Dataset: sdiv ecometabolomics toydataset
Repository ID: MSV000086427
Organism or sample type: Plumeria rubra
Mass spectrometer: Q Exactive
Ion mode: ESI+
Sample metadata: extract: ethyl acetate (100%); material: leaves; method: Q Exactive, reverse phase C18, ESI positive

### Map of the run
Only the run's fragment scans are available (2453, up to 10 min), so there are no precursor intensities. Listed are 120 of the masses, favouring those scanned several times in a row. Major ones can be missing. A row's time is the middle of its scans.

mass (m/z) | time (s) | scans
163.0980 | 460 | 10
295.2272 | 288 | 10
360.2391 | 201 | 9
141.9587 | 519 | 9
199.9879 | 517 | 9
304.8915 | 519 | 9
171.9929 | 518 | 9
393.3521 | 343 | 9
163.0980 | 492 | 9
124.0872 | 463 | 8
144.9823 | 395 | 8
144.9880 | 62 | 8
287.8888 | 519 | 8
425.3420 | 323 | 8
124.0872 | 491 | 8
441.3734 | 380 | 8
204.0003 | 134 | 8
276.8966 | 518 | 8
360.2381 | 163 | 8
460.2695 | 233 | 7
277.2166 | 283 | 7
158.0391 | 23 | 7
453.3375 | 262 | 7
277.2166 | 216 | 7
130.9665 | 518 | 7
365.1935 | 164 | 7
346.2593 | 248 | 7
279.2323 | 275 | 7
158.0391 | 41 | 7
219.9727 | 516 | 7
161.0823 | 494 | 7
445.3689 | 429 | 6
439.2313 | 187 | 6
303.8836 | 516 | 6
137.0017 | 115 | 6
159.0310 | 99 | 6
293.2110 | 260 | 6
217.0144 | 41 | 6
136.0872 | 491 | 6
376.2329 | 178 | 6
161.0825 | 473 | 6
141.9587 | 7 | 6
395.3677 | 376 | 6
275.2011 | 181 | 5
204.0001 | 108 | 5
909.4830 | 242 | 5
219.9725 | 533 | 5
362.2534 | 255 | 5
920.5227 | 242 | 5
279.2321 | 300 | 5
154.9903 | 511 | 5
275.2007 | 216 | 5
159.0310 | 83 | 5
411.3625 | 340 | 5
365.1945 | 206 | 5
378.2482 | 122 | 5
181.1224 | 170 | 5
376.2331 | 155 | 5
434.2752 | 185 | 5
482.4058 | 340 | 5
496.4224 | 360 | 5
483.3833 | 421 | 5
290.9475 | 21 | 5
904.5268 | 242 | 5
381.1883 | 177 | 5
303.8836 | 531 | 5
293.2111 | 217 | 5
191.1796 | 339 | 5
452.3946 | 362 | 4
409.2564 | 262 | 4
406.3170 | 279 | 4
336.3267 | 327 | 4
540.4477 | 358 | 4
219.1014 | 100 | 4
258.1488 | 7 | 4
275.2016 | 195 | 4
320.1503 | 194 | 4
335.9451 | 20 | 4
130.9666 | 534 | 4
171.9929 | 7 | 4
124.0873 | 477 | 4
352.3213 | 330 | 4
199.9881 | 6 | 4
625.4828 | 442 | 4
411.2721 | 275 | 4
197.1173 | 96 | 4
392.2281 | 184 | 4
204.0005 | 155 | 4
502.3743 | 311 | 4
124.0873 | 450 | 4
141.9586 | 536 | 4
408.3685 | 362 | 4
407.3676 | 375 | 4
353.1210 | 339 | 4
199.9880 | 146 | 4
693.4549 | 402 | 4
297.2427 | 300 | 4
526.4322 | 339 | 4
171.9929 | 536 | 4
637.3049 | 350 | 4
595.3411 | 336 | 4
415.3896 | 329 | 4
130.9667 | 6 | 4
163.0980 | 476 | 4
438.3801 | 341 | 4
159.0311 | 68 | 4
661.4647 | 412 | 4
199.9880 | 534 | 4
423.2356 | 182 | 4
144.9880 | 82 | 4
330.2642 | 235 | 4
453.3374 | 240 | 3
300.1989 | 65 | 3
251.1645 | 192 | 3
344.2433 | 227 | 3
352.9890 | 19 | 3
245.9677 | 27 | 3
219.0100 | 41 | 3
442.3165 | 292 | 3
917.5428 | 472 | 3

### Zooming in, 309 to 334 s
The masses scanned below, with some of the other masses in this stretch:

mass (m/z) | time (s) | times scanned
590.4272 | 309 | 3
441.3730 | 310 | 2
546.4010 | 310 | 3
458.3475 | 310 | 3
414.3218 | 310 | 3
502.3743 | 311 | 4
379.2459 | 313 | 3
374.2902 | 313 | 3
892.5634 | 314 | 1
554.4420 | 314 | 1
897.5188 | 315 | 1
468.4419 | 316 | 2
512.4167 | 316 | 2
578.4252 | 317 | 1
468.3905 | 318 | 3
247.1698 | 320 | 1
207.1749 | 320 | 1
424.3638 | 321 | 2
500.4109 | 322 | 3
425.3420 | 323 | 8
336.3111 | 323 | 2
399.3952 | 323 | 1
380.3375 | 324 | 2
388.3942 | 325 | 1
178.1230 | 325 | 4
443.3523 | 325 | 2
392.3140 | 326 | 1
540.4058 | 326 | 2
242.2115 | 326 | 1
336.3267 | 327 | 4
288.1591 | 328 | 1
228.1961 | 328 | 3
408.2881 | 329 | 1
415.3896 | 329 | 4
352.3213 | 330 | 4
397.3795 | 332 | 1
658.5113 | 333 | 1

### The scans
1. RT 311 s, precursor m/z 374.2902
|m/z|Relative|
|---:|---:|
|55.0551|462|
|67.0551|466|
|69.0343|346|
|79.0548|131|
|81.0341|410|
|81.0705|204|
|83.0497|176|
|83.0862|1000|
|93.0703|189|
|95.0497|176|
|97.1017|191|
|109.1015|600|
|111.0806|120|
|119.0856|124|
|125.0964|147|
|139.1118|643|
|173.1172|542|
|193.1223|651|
Composition C20H40NO5+; not identified further. (p = 0.95). Class: Fatty Acyls.
Annotated peaks: m/z 55.0551 C4H7+; m/z 67.0551 C5H7+; m/z 69.0343 C4H5O+; m/z 79.0548 C6H7+; m/z 81.0341 C5H5O+; m/z 81.0705 C6H9+; m/z 83.0497 C5H7O+; m/z 83.0862 C6H11+; m/z 93.0703 C7H9+; m/z 95.0497 C6H7O+; m/z 97.1017 C7H13+; m/z 109.1015 C8H13+; m/z 111.0806 C7H11O+; m/z 119.0856 C9H11+; m/z 125.0964 C8H13O+; m/z 139.1118 C9H15O+; m/z 173.1172 C9H17O3+; m/z 193.1223 C12H17O2+

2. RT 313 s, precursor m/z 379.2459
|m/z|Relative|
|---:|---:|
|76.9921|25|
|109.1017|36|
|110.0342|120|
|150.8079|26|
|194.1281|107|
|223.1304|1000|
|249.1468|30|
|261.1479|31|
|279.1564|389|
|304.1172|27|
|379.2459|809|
C20H36NaO5+; most likely C20H36O5 as [M+Na]+. No structure assigned. (p = 0.73). Class: Fatty Acyls.
Annotated peaks: m/z 223.1304 C11H20NaO3+; m/z 279.1564 C14H24NaO4+; m/z 379.2459 C20H36NaO5+ (precursor)

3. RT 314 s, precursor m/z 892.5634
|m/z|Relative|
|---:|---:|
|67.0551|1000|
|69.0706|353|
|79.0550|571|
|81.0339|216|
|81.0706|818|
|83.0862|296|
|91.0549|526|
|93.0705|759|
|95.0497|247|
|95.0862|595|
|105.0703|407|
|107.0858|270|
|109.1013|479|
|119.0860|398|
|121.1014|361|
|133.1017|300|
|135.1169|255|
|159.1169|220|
Small ions: 159.1169 C12H15+, 135.1169 C10H15+, 133.1017 C10H13+, 121.1014 C9H13+, 119.0860 C9H11+, 109.1013 C8H13+, 107.0858 C8H11+, 105.0703 C8H9+, 95.0862 C7H11+, 95.0497 C6H7O+, 93.0705 C7H9+, 91.0549 C7H7+, 83.0862 C6H11+, 81.0706 C6H9+, 81.0339 C5H5O+, 79.0550 C6H7+, 69.0706 C5H9+, 67.0551 C5H7+.

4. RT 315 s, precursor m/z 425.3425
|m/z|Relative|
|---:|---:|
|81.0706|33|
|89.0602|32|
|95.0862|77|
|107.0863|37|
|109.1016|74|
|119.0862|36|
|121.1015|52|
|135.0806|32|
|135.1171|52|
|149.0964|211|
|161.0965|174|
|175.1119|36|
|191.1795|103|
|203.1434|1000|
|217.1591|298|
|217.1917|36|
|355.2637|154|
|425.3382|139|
C29H45O2+; most likely C29H44O2 as [M+H]+. No structure assigned. (p = 0.85).
Annotated peaks: m/z 95.0862 C7H11+; m/z 109.1016 C8H13+; m/z 121.1015 C9H13+; m/z 135.1171 C10H15+; m/z 149.0964 C10H13O+; m/z 161.0965 C11H13O+; m/z 191.1795 C14H23+; m/z 203.1434 C14H19O+; m/z 217.1591 C15H21O+; m/z 355.2637 C24H35O2+; m/z 425.3382 C29H45O2+ (precursor)
Chance of each structure for C29H44O2 [M+H]+: CC1(C)CCC2=C(C1)C1=CCC3C4(C)CCC(O)C(C)(C)C4CCC3(C)C1(C)CC2=O: 15%; CC1CC(=O)C2=C(C3=CCC4C5(C)CCC(O)C(C)(C)C5CCC4(C)C3(C)CC2)C1C: 5%; CC(C)C1CCC2=C1C1=CCC3C4(C)CCC(O)C(C)(C)C4CCC3(C)C1(C)CC2=O: 3%; none of these: 77%

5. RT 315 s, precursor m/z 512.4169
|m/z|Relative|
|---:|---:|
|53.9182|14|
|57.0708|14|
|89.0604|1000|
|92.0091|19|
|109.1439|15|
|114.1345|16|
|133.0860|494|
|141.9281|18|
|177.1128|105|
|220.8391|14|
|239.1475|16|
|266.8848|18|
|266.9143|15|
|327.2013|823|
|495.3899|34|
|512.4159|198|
C26H58NO8+; most likely C26H54O8 as [M+NH4]+. No structure assigned. (p = 0.95).
Annotated peaks: m/z 89.0604 C4H9O2+; m/z 133.0860 C6H13O3+; m/z 177.1128 C8H17O4+; m/z 327.2013 C14H31O8+; m/z 512.4159 C26H58NO8+ (precursor)

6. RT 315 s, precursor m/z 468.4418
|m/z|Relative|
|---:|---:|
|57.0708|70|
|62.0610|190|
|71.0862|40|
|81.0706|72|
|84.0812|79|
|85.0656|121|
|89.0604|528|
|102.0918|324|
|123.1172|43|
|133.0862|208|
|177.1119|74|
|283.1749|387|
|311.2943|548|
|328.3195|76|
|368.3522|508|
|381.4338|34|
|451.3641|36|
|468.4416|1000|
[M+H]+ of C29H57NO3; a weak lead is CCCCCCCCCCCCCCCCCC(=O)OCCN1C(C)(C)CC(O)CC1(C)C or something close to it. (p = 0.51).
Annotated peaks: m/z 57.0708 C4H9+; m/z 62.0610 C2H8NO+; m/z 71.0862 C5H11+; m/z 81.0706 C6H9+; m/z 84.0812 C5H10N+; m/z 85.0656 C5H9O+; m/z 102.0918 C5H12NO+; m/z 123.1172 C9H15+; m/z 311.2943 C20H39O2+; m/z 368.3522 C23H46NO2+; m/z 468.4416 C29H58NO3+ (precursor)
Chance of each structure for C29H57NO3 [M+H]+: CCCCCCCCCCCCCCCCCC(=O)OCCN1C(C)(C)CC(O)CC1(C)C: 39%; none of these: 61%

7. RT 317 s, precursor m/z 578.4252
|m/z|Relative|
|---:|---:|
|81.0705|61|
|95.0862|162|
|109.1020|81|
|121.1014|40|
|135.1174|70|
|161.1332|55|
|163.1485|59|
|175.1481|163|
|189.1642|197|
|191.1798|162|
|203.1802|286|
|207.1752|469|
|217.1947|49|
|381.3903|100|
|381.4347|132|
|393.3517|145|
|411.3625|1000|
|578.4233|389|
Best ion formula, uncertain: C34H60NO4S+. (p = 0.58).
Annotated peaks: m/z 81.0705 C6H9+; m/z 95.0862 C7H11+; m/z 109.1020 C8H13+; m/z 121.1014 C9H13+; m/z 135.1174 C10H15+; m/z 161.1332 C12H17+; m/z 163.1485 C12H19+; m/z 175.1481 C13H19+; m/z 189.1642 C14H21+; m/z 191.1798 C14H23+; m/z 203.1802 C15H23+; m/z 207.1752 C14H23O+; m/z 217.1947 C16H25+; m/z 393.3517 C29H45+; m/z 411.3625 C29H47O+; m/z 578.4233 C34H60NO4S+ (precursor)
Chance of each structure for C34H56O4S [M+NH4]+: CC1CCC2(C(=O)CS(=O)(=O)C(C)C)CCC3(C)C(=CCC4C5(C)CCC(O)C(C)(C)C5CCC43C)C2C1C: 39%; none of these: 61%

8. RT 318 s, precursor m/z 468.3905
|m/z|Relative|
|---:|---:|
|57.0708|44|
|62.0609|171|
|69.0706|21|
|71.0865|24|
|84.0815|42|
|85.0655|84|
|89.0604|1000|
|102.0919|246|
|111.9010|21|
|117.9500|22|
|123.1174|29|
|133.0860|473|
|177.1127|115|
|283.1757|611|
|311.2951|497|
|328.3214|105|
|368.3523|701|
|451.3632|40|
Composition C24H54NO7+; not identified further. (p = 0.98). Class: Organooxygen compounds.
Annotated peaks: m/z 57.0708 C4H9+; m/z 85.0655 C5H9O+; m/z 283.1757 C12H27O7+; m/z 368.3523 C23H46NO2+

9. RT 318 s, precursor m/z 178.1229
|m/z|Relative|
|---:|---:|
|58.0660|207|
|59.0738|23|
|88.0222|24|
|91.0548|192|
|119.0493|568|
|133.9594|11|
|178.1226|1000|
Composition C11H16NO+; not identified further. (p = 1.00).
Annotated peaks: m/z 58.0660 C3H8N+; m/z 91.0548 C7H7+; m/z 119.0493 C8H7O+; m/z 178.1226 C11H16NO+ (precursor)
Chance of each structure for C11H16NO [M]+: (3-formylphenyl)methyl-trimethylazanium, C[N+](C)(C)Cc1cccc(C=O)c1: 34%; (2-formylphenyl)methyl-trimethylazanium, C[N+](C)(C)Cc1ccccc1C=O: 27%; trimethyl(phenacyl)azanium, C[N+](C)(C)CC(=O)c1ccccc1: 16%; (4-formylphenyl)methyl-trimethylazanium, C[N+](C)(C)Cc1ccc(C=O)cc1: 4%; none of these: 19%

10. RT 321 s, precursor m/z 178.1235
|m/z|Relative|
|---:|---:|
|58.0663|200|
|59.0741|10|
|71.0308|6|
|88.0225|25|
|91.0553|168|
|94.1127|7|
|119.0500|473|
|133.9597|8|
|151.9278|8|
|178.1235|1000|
Composition C11H16NO+; not identified further. (p = 1.00).
Annotated peaks: m/z 91.0553 C7H7+; m/z 119.0500 C8H7O+; m/z 178.1235 C11H16NO+ (precursor)
Chance of each structure for C11H16NO [M]+: (3-formylphenyl)methyl-trimethylazanium, C[N+](C)(C)Cc1cccc(C=O)c1: 34%; (2-formylphenyl)methyl-trimethylazanium, C[N+](C)(C)Cc1ccccc1C=O: 27%; trimethyl(phenacyl)azanium, C[N+](C)(C)CC(=O)c1ccccc1: 16%; (4-formylphenyl)methyl-trimethylazanium, C[N+](C)(C)Cc1ccc(C=O)cc1: 4%; none of these: 19%

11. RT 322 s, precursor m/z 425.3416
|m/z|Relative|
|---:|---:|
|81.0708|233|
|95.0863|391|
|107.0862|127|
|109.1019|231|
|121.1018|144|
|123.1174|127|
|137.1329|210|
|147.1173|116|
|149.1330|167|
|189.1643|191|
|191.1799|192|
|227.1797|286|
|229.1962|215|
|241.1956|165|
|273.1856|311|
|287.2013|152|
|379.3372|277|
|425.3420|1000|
Best ion formula, uncertain: C29H45O2+. A better scan would help confirm this. (p = 0.88).
Annotated peaks: m/z 81.0708 C6H9+; m/z 95.0863 C7H11+; m/z 107.0862 C8H11+; m/z 109.1019 C8H13+; m/z 121.1018 C9H13+; m/z 123.1174 C9H15+; m/z 137.1329 C10H17+; m/z 147.1173 C11H15+; m/z 149.1330 C11H17+; m/z 189.1643 C14H21+; m/z 191.1799 C14H23+; m/z 227.1797 C17H23+; m/z 229.1962 C17H25+; m/z 241.1956 C18H25+; m/z 273.1856 C18H25O2+; m/z 287.2013 C19H27O2+; m/z 379.3372 C28H43+; m/z 425.3420 C29H45O2+ (precursor)

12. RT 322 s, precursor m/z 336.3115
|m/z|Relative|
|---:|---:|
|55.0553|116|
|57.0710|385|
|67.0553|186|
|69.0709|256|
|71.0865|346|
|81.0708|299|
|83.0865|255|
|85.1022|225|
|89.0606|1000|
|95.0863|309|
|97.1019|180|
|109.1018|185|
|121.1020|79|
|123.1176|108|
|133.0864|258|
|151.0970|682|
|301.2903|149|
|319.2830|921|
Likely Triethylene Glycol Monododecyl Ether, CCCCCCCCCCCCOCCOCCOCCO or a close isomer (C18H38O4, [M+NH4]+). (p = 0.75). Class: Organooxygen compounds.
Annotated peaks: m/z 55.0553 C4H7+; m/z 57.0710 C4H9+; m/z 67.0553 C5H7+; m/z 69.0709 C5H9+; m/z 71.0865 C5H11+; m/z 81.0708 C6H9+; m/z 83.0865 C6H11+; m/z 85.1022 C6H13+; m/z 95.0863 C7H11+; m/z 97.1019 C7H13+; m/z 109.1018 C8H13+; m/z 121.1020 C9H13+; m/z 123.1176 C9H15+; m/z 151.0970 C6H15O4+; m/z 319.2830 C18H39O4+

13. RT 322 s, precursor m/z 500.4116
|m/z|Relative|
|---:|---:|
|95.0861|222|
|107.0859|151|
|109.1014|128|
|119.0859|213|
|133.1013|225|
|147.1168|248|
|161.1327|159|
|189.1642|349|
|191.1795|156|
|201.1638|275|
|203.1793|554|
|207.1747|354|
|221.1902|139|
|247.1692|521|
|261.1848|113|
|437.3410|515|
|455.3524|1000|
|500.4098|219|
Composition C32H54NO3+; not identified further. (p = 0.99).
Annotated peaks: m/z 95.0861 C7H11+; m/z 107.0859 C8H11+; m/z 109.1014 C8H13+; m/z 119.0859 C9H11+; m/z 133.1013 C10H13+; m/z 147.1168 C11H15+; m/z 161.1327 C12H17+; m/z 189.1642 C14H21+; m/z 191.1795 C14H23+; m/z 201.1638 C15H21+; m/z 203.1793 C15H23+; m/z 207.1747 C14H23O+; m/z 221.1902 C15H25O+; m/z 247.1692 C16H23O2+; m/z 261.1848 C17H25O2+; m/z 437.3410 C30H45O2+; m/z 455.3524 C30H47O3+; m/z 500.4098 C32H54NO3+ (precursor)

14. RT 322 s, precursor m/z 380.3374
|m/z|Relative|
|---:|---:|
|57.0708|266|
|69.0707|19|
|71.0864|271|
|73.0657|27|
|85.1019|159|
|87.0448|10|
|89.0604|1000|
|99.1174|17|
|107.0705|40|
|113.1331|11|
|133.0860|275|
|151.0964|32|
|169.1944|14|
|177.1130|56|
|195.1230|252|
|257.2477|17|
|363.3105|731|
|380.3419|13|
Likely 3,6,9,12-Tetraoxatetracosan-1-ol, CCCCCCCCCCCCOCCOCCOCCOCCO or a close isomer (C20H42O5, [M+NH4]+). (p = 0.80).
Annotated peaks: m/z 57.0708 C4H9+; m/z 71.0864 C5H11+; m/z 85.1019 C6H13+; m/z 107.0705 C4H11O3+; m/z 195.1230 C8H19O5+; m/z 363.3105 C20H43O5+; m/z 380.3419 C20H46NO5+ (precursor)

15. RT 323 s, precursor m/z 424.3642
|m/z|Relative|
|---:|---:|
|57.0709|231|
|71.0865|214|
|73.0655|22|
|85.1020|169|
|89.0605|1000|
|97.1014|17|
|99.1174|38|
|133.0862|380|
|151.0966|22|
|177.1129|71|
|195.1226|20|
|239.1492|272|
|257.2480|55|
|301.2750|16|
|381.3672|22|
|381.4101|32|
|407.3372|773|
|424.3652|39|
Likely Laureth-5, CCCCCCCCCCCCOCCOCCOCCOCCOCCO or a close isomer (C22H46O6, [M+NH4]+). (p = 0.75). Class: Organooxygen compounds.
Annotated peaks: m/z 57.0709 C4H9+; m/z 71.0865 C5H11+; m/z 85.1020 C6H13+; m/z 239.1492 C10H23O6+; m/z 407.3372 C22H47O6+; m/z 424.3652 C22H50NO6+ (precursor)

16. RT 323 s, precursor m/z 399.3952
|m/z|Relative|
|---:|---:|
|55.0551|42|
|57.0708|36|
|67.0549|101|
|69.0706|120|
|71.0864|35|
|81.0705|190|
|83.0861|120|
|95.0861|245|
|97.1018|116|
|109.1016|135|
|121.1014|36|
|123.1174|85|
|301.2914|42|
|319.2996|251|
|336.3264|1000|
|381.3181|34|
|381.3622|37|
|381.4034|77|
Ranked ion formulas (unconfirmed): C24H51N2O2+, score 0.33. Small ions: 123.1174 C9H15+, 109.1016 C8H13+, 97.1018 C7H13+, 95.0861 C7H11+, 83.0861 C6H11+, 81.0705 C6H9+, 69.0706 C5H9+, 67.0549 C5H7+.

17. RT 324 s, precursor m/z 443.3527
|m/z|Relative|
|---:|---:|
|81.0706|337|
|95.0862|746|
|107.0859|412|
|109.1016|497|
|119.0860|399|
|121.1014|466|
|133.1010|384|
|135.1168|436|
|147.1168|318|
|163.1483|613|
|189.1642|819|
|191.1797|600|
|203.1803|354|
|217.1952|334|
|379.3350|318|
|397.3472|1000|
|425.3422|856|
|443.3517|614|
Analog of Ursolic acid (CC1CCC2(C(=O)O)CCC3(C)C(=CCC4C5(C)CCC(O)C(C)(C)C5CCC43C)C2C1C); mass difference -14.0157, -CH2. Formula C29H46O3, [M+H]+. Likely change: one CH2 fewer (demethylated form or lower homolog). The scaffold is a hypothesis.
Annotated peaks: m/z 81.0706 C6H9+; m/z 95.0862 C7H11+; m/z 107.0859 C8H11+; m/z 109.1016 C8H13+; m/z 119.0860 C9H11+; m/z 121.1014 C9H13+; m/z 133.1010 C10H13+; m/z 135.1168 C10H15+; m/z 147.1168 C11H15+; m/z 163.1483 C12H19+; m/z 189.1642 C14H21+; m/z 191.1797 C14H23+; m/z 203.1803 C15H23+; m/z 217.1952 C16H25+; m/z 379.3350 C28H43+; m/z 397.3472 C28H45O+; m/z 425.3422 C29H45O2+; m/z 443.3517 C29H47O3+ (precursor)

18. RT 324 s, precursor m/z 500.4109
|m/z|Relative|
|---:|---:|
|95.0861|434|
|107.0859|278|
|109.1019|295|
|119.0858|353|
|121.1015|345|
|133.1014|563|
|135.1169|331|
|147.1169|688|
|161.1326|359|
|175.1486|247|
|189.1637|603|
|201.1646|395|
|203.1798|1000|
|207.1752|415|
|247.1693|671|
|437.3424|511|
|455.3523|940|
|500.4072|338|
Composition C32H54NO3+; not identified further. (p = 0.99).
Annotated peaks: m/z 95.0861 C7H11+; m/z 107.0859 C8H11+; m/z 109.1019 C8H13+; m/z 119.0858 C9H11+; m/z 121.1015 C9H13+; m/z 133.1014 C10H13+; m/z 135.1169 C10H15+; m/z 147.1169 C11H15+; m/z 161.1326 C12H17+; m/z 175.1486 C13H19+; m/z 189.1637 C14H21+; m/z 201.1646 C15H21+; m/z 203.1798 C15H23+; m/z 207.1752 C14H23O+; m/z 247.1693 C16H23O2+; m/z 437.3424 C30H45O2+; m/z 455.3523 C30H47O3+; m/z 500.4072 C32H54NO3+ (precursor)

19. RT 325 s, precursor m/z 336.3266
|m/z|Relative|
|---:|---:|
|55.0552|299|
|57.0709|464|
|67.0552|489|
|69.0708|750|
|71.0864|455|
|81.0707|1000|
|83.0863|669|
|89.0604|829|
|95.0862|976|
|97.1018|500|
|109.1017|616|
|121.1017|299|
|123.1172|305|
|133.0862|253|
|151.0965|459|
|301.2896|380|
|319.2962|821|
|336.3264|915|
Best ion formula, uncertain: C22H42NO+. (p = 0.87).
Annotated peaks: m/z 55.0552 C4H7+; m/z 57.0709 C4H9+; m/z 67.0552 C5H7+; m/z 69.0708 C5H9+; m/z 71.0864 C5H11+; m/z 81.0707 C6H9+; m/z 83.0863 C6H11+; m/z 95.0862 C7H11+; m/z 97.1018 C7H13+; m/z 109.1017 C8H13+; m/z 121.1017 C9H13+; m/z 123.1172 C9H15+; m/z 301.2896 C22H37+; m/z 336.3264 C22H42NO+ (precursor)

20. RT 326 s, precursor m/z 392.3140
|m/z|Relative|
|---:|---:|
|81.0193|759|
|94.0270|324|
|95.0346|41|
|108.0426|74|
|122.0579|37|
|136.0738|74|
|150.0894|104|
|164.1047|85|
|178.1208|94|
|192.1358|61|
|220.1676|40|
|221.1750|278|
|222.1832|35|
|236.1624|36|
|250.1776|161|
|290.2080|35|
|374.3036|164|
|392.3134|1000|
Best ion formula, uncertain: C22H43NNaO3+. (p = 0.66).
Annotated peaks: m/z 94.0270 C3H5NNaO+; m/z 108.0426 C4H7NNaO+; m/z 122.0579 C5H9NNaO+; m/z 136.0738 C6H11NNaO+; m/z 150.0894 C7H13NNaO+; m/z 164.1047 C8H15NNaO+; m/z 178.1208 C9H17NNaO+; m/z 192.1358 C10H19NNaO+; m/z 220.1676 C12H23NNaO+; m/z 222.1832 C12H25NNaO+; m/z 236.1624 C12H23NNaO2+; m/z 250.1776 C13H25NNaO2+; m/z 290.2080 C16H29NNaO2+; m/z 374.3036 C22H41NNaO2+; m/z 392.3134 C22H43NNaO3+ (precursor)

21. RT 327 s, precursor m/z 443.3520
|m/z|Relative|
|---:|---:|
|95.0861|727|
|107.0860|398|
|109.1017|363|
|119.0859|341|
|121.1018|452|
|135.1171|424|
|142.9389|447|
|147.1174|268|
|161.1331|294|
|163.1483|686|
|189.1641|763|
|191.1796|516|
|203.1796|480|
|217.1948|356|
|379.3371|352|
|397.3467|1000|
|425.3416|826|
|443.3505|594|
C29H47O3+; most likely C29H46O3 as [M+H]+. No structure assigned. (p = 0.82).
Annotated peaks: m/z 95.0861 C7H11+; m/z 107.0860 C8H11+; m/z 109.1017 C8H13+; m/z 119.0859 C9H11+; m/z 121.1018 C9H13+; m/z 135.1171 C10H15+; m/z 147.1174 C11H15+; m/z 161.1331 C12H17+; m/z 163.1483 C12H19+; m/z 189.1641 C14H21+; m/z 191.1796 C14H23+; m/z 203.1796 C15H23+; m/z 217.1948 C16H25+; m/z 379.3371 C28H43+; m/z 397.3467 C28H45O+; m/z 425.3416 C29H45O2+; m/z 443.3505 C29H47O3+ (precursor)
Chance of each structure for C29H46O3 [M+H]+: CC1CCCC2(C(=O)O)CCC3(C)C(=CCC4C5(C)CCC(O)C(C)(C)C5CCC43C)C12: 7%; CC1CCC2(C(=O)O)CCC3(C)C(=CCC4C3CCC3C(C)(C)C(O)CCC43C)C2C1C: 5%; CC1(C)CC2C3=CCC4C5(C)CCC(O)C(C)(C)C5CCC4(C)C3(C)CCC2(C(=O)O)C1: 4%; none of these: 84%

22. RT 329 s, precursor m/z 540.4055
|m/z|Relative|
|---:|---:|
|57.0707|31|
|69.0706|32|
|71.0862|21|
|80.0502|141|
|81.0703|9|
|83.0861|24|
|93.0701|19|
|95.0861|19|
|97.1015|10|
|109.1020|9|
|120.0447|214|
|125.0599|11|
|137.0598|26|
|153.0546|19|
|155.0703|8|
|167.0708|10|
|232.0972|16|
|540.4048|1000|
Ranked ion formulas (unconfirmed): C34H54NO4+, score 0.73. If C34H54NO4+: fragment formulas: 232.0972 C13H14NO3+, 167.0708 C9H11O3+, 153.0546 C8H9O3+, 137.0598 C8H9O2+, 125.0599 C7H9O2+, 120.0447 C7H6NO+, 109.1020 C8H13+, 97.1015 C7H13+, 95.0861 C7H11+, 93.0701 C7H9+, 83.0861 C6H11+, 81.0703 C6H9+, 80.0502 C5H6N+, 71.0862 C5H11+, 69.0706 C5H9+, 57.0707 C4H9+.

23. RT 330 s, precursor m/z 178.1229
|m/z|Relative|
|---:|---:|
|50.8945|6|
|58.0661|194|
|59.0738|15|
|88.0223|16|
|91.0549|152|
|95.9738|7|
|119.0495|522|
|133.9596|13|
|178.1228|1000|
Composition C11H16NO+; not identified further. (p = 1.00). Class: Benzene and substituted derivatives.
Annotated peaks: m/z 58.0661 C3H8N+; m/z 91.0549 C7H7+; m/z 119.0495 C8H7O+; m/z 178.1228 C11H16NO+ (precursor)
Chance of each structure for C11H16NO [M]+: (3-formylphenyl)methyl-trimethylazanium, C[N+](C)(C)Cc1cccc(C=O)c1: 34%; (2-formylphenyl)methyl-trimethylazanium, C[N+](C)(C)Cc1ccccc1C=O: 27%; trimethyl(phenacyl)azanium, C[N+](C)(C)CC(=O)c1ccccc1: 16%; (4-formylphenyl)methyl-trimethylazanium, C[N+](C)(C)Cc1ccc(C=O)cc1: 4%; none of these: 19%

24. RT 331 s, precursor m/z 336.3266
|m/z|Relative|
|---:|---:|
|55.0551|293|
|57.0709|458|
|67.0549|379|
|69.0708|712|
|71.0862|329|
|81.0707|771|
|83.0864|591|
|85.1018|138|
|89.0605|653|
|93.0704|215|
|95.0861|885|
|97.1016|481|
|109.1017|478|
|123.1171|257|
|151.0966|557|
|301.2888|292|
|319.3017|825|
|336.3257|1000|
Composition C22H42NO+; not identified further. (p = 0.99).
Annotated peaks: m/z 55.0551 C4H7+; m/z 57.0709 C4H9+; m/z 67.0549 C5H7+; m/z 69.0708 C5H9+; m/z 71.0862 C5H11+; m/z 81.0707 C6H9+; m/z 83.0864 C6H11+; m/z 85.1018 C6H13+; m/z 93.0704 C7H9+; m/z 95.0861 C7H11+; m/z 97.1016 C7H13+; m/z 109.1017 C8H13+; m/z 123.1171 C9H15+; m/z 301.2888 C22H37+; m/z 319.3017 C22H39O+; m/z 336.3257 C22H42NO+ (precursor)

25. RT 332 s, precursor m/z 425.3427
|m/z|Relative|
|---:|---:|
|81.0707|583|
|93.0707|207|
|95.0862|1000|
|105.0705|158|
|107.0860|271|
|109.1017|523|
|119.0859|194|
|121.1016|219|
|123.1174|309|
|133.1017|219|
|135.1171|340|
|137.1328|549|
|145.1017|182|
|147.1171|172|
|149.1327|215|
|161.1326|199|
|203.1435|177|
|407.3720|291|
Elutes with scan 17, and together they fit one molecule, C29H46O3, as [M+H]+ there and [M+H-H2O]+ here. The ion is then C29H45O2+.
Annotated peaks: m/z 81.0707 C6H9+; m/z 93.0707 C7H9+; m/z 95.0862 C7H11+; m/z 105.0705 C8H9+; m/z 107.0860 C8H11+; m/z 109.1017 C8H13+; m/z 119.0859 C9H11+; m/z 121.1016 C9H13+; m/z 123.1174 C9H15+; m/z 133.1017 C10H13+; m/z 135.1171 C10H15+; m/z 137.1328 C10H17+; m/z 145.1017 C11H13+; m/z 147.1171 C11H15+; m/z 149.1327 C11H17+; m/z 161.1326 C12H17+; m/z 203.1435 C14H19O+

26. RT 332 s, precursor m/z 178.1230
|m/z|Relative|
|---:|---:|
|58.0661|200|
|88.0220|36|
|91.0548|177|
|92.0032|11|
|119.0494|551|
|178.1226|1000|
Composition C11H16NO+; not identified further. (p = 1.00).
Annotated peaks: m/z 58.0661 C3H8N+; m/z 91.0548 C7H7+; m/z 119.0494 C8H7O+; m/z 178.1226 C11H16NO+ (precursor)
Chance of each structure for C11H16NO [M]+: (3-formylphenyl)methyl-trimethylazanium, C[N+](C)(C)Cc1cccc(C=O)c1: 34%; (2-formylphenyl)methyl-trimethylazanium, C[N+](C)(C)Cc1ccccc1C=O: 27%; trimethyl(phenacyl)azanium, C[N+](C)(C)CC(=O)c1ccccc1: 16%; (4-formylphenyl)methyl-trimethylazanium, C[N+](C)(C)Cc1ccc(C=O)cc1: 4%; none of these: 19%

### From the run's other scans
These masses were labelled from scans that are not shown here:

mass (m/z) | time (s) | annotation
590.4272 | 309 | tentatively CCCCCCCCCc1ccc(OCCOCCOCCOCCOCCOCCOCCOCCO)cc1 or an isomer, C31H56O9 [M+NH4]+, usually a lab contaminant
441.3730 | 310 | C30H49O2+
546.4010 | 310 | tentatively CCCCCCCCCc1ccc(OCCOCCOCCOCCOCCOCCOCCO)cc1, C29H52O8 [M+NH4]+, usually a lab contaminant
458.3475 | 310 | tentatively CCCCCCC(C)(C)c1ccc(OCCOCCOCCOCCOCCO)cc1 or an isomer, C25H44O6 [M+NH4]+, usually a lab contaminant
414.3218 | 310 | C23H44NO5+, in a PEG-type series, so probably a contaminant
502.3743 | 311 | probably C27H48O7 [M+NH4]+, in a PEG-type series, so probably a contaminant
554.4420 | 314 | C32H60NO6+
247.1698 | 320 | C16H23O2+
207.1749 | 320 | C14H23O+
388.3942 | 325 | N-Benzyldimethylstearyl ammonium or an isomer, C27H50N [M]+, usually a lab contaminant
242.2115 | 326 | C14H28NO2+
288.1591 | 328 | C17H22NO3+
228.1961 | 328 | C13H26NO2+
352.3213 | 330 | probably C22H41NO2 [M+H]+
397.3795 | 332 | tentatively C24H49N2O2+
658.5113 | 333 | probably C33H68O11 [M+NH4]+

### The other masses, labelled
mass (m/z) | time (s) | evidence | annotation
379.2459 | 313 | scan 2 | probably C20H36O5 [M+Na]+
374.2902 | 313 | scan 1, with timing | probably [M+NH4]+ of the molecule that gives 379.2459 (C20H36O5)
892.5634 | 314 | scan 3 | unknown
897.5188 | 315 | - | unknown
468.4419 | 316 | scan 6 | tentatively CCCCCCCCCCCCCCCCCC(=O)OCCN1C(C)(C)CC(O)CC1(C)C or an isomer, C29H57NO3 [M+H]+, usually a lab contaminant
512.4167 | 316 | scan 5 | probably C26H54O8 [M+NH4]+, in a PEG-type series, so probably a contaminant
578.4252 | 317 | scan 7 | tentatively C34H60NO4S+
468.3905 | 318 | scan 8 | C24H54NO7+, in a PEG-type series, so probably a contaminant
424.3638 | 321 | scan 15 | likely Laureth-5 or an isomer, C22H46O6 [M+NH4]+, usually a lab contaminant
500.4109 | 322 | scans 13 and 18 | C32H54NO3+
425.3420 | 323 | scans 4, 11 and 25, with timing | probably [M+H-H2O]+ of the molecule that gives 443.3523 (C29H46O3)
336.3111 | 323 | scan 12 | likely Triethylene Glycol Monododecyl Ether or an isomer, C18H38O4 [M+NH4]+, usually a lab contaminant
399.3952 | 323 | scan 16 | unknown
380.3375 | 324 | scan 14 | likely 3,6,9,12-Tetraoxatetracosan-1-ol or an isomer, C20H42O5 [M+NH4]+, usually a lab contaminant
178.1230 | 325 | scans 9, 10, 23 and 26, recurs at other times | C11H16NO+ (perhaps background, or a peak's tail)
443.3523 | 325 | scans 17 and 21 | probably C29H46O3 [M+H]+
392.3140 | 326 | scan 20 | tentatively C22H43NNaO3+
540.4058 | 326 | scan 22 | unknown
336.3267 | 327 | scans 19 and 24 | tentatively C22H42NO+
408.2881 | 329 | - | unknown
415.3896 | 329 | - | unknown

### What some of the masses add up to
- At 313 s, 2 masses probably come from one molecule, C20H36O5: 379.2459 [M+Na]+ and 374.2902 [M+NH4]+.
- At 325 s, 2 masses probably come from one molecule, C29H46O3: 443.3523 [M+H]+ and 425.3420 [M+H-H2O]+.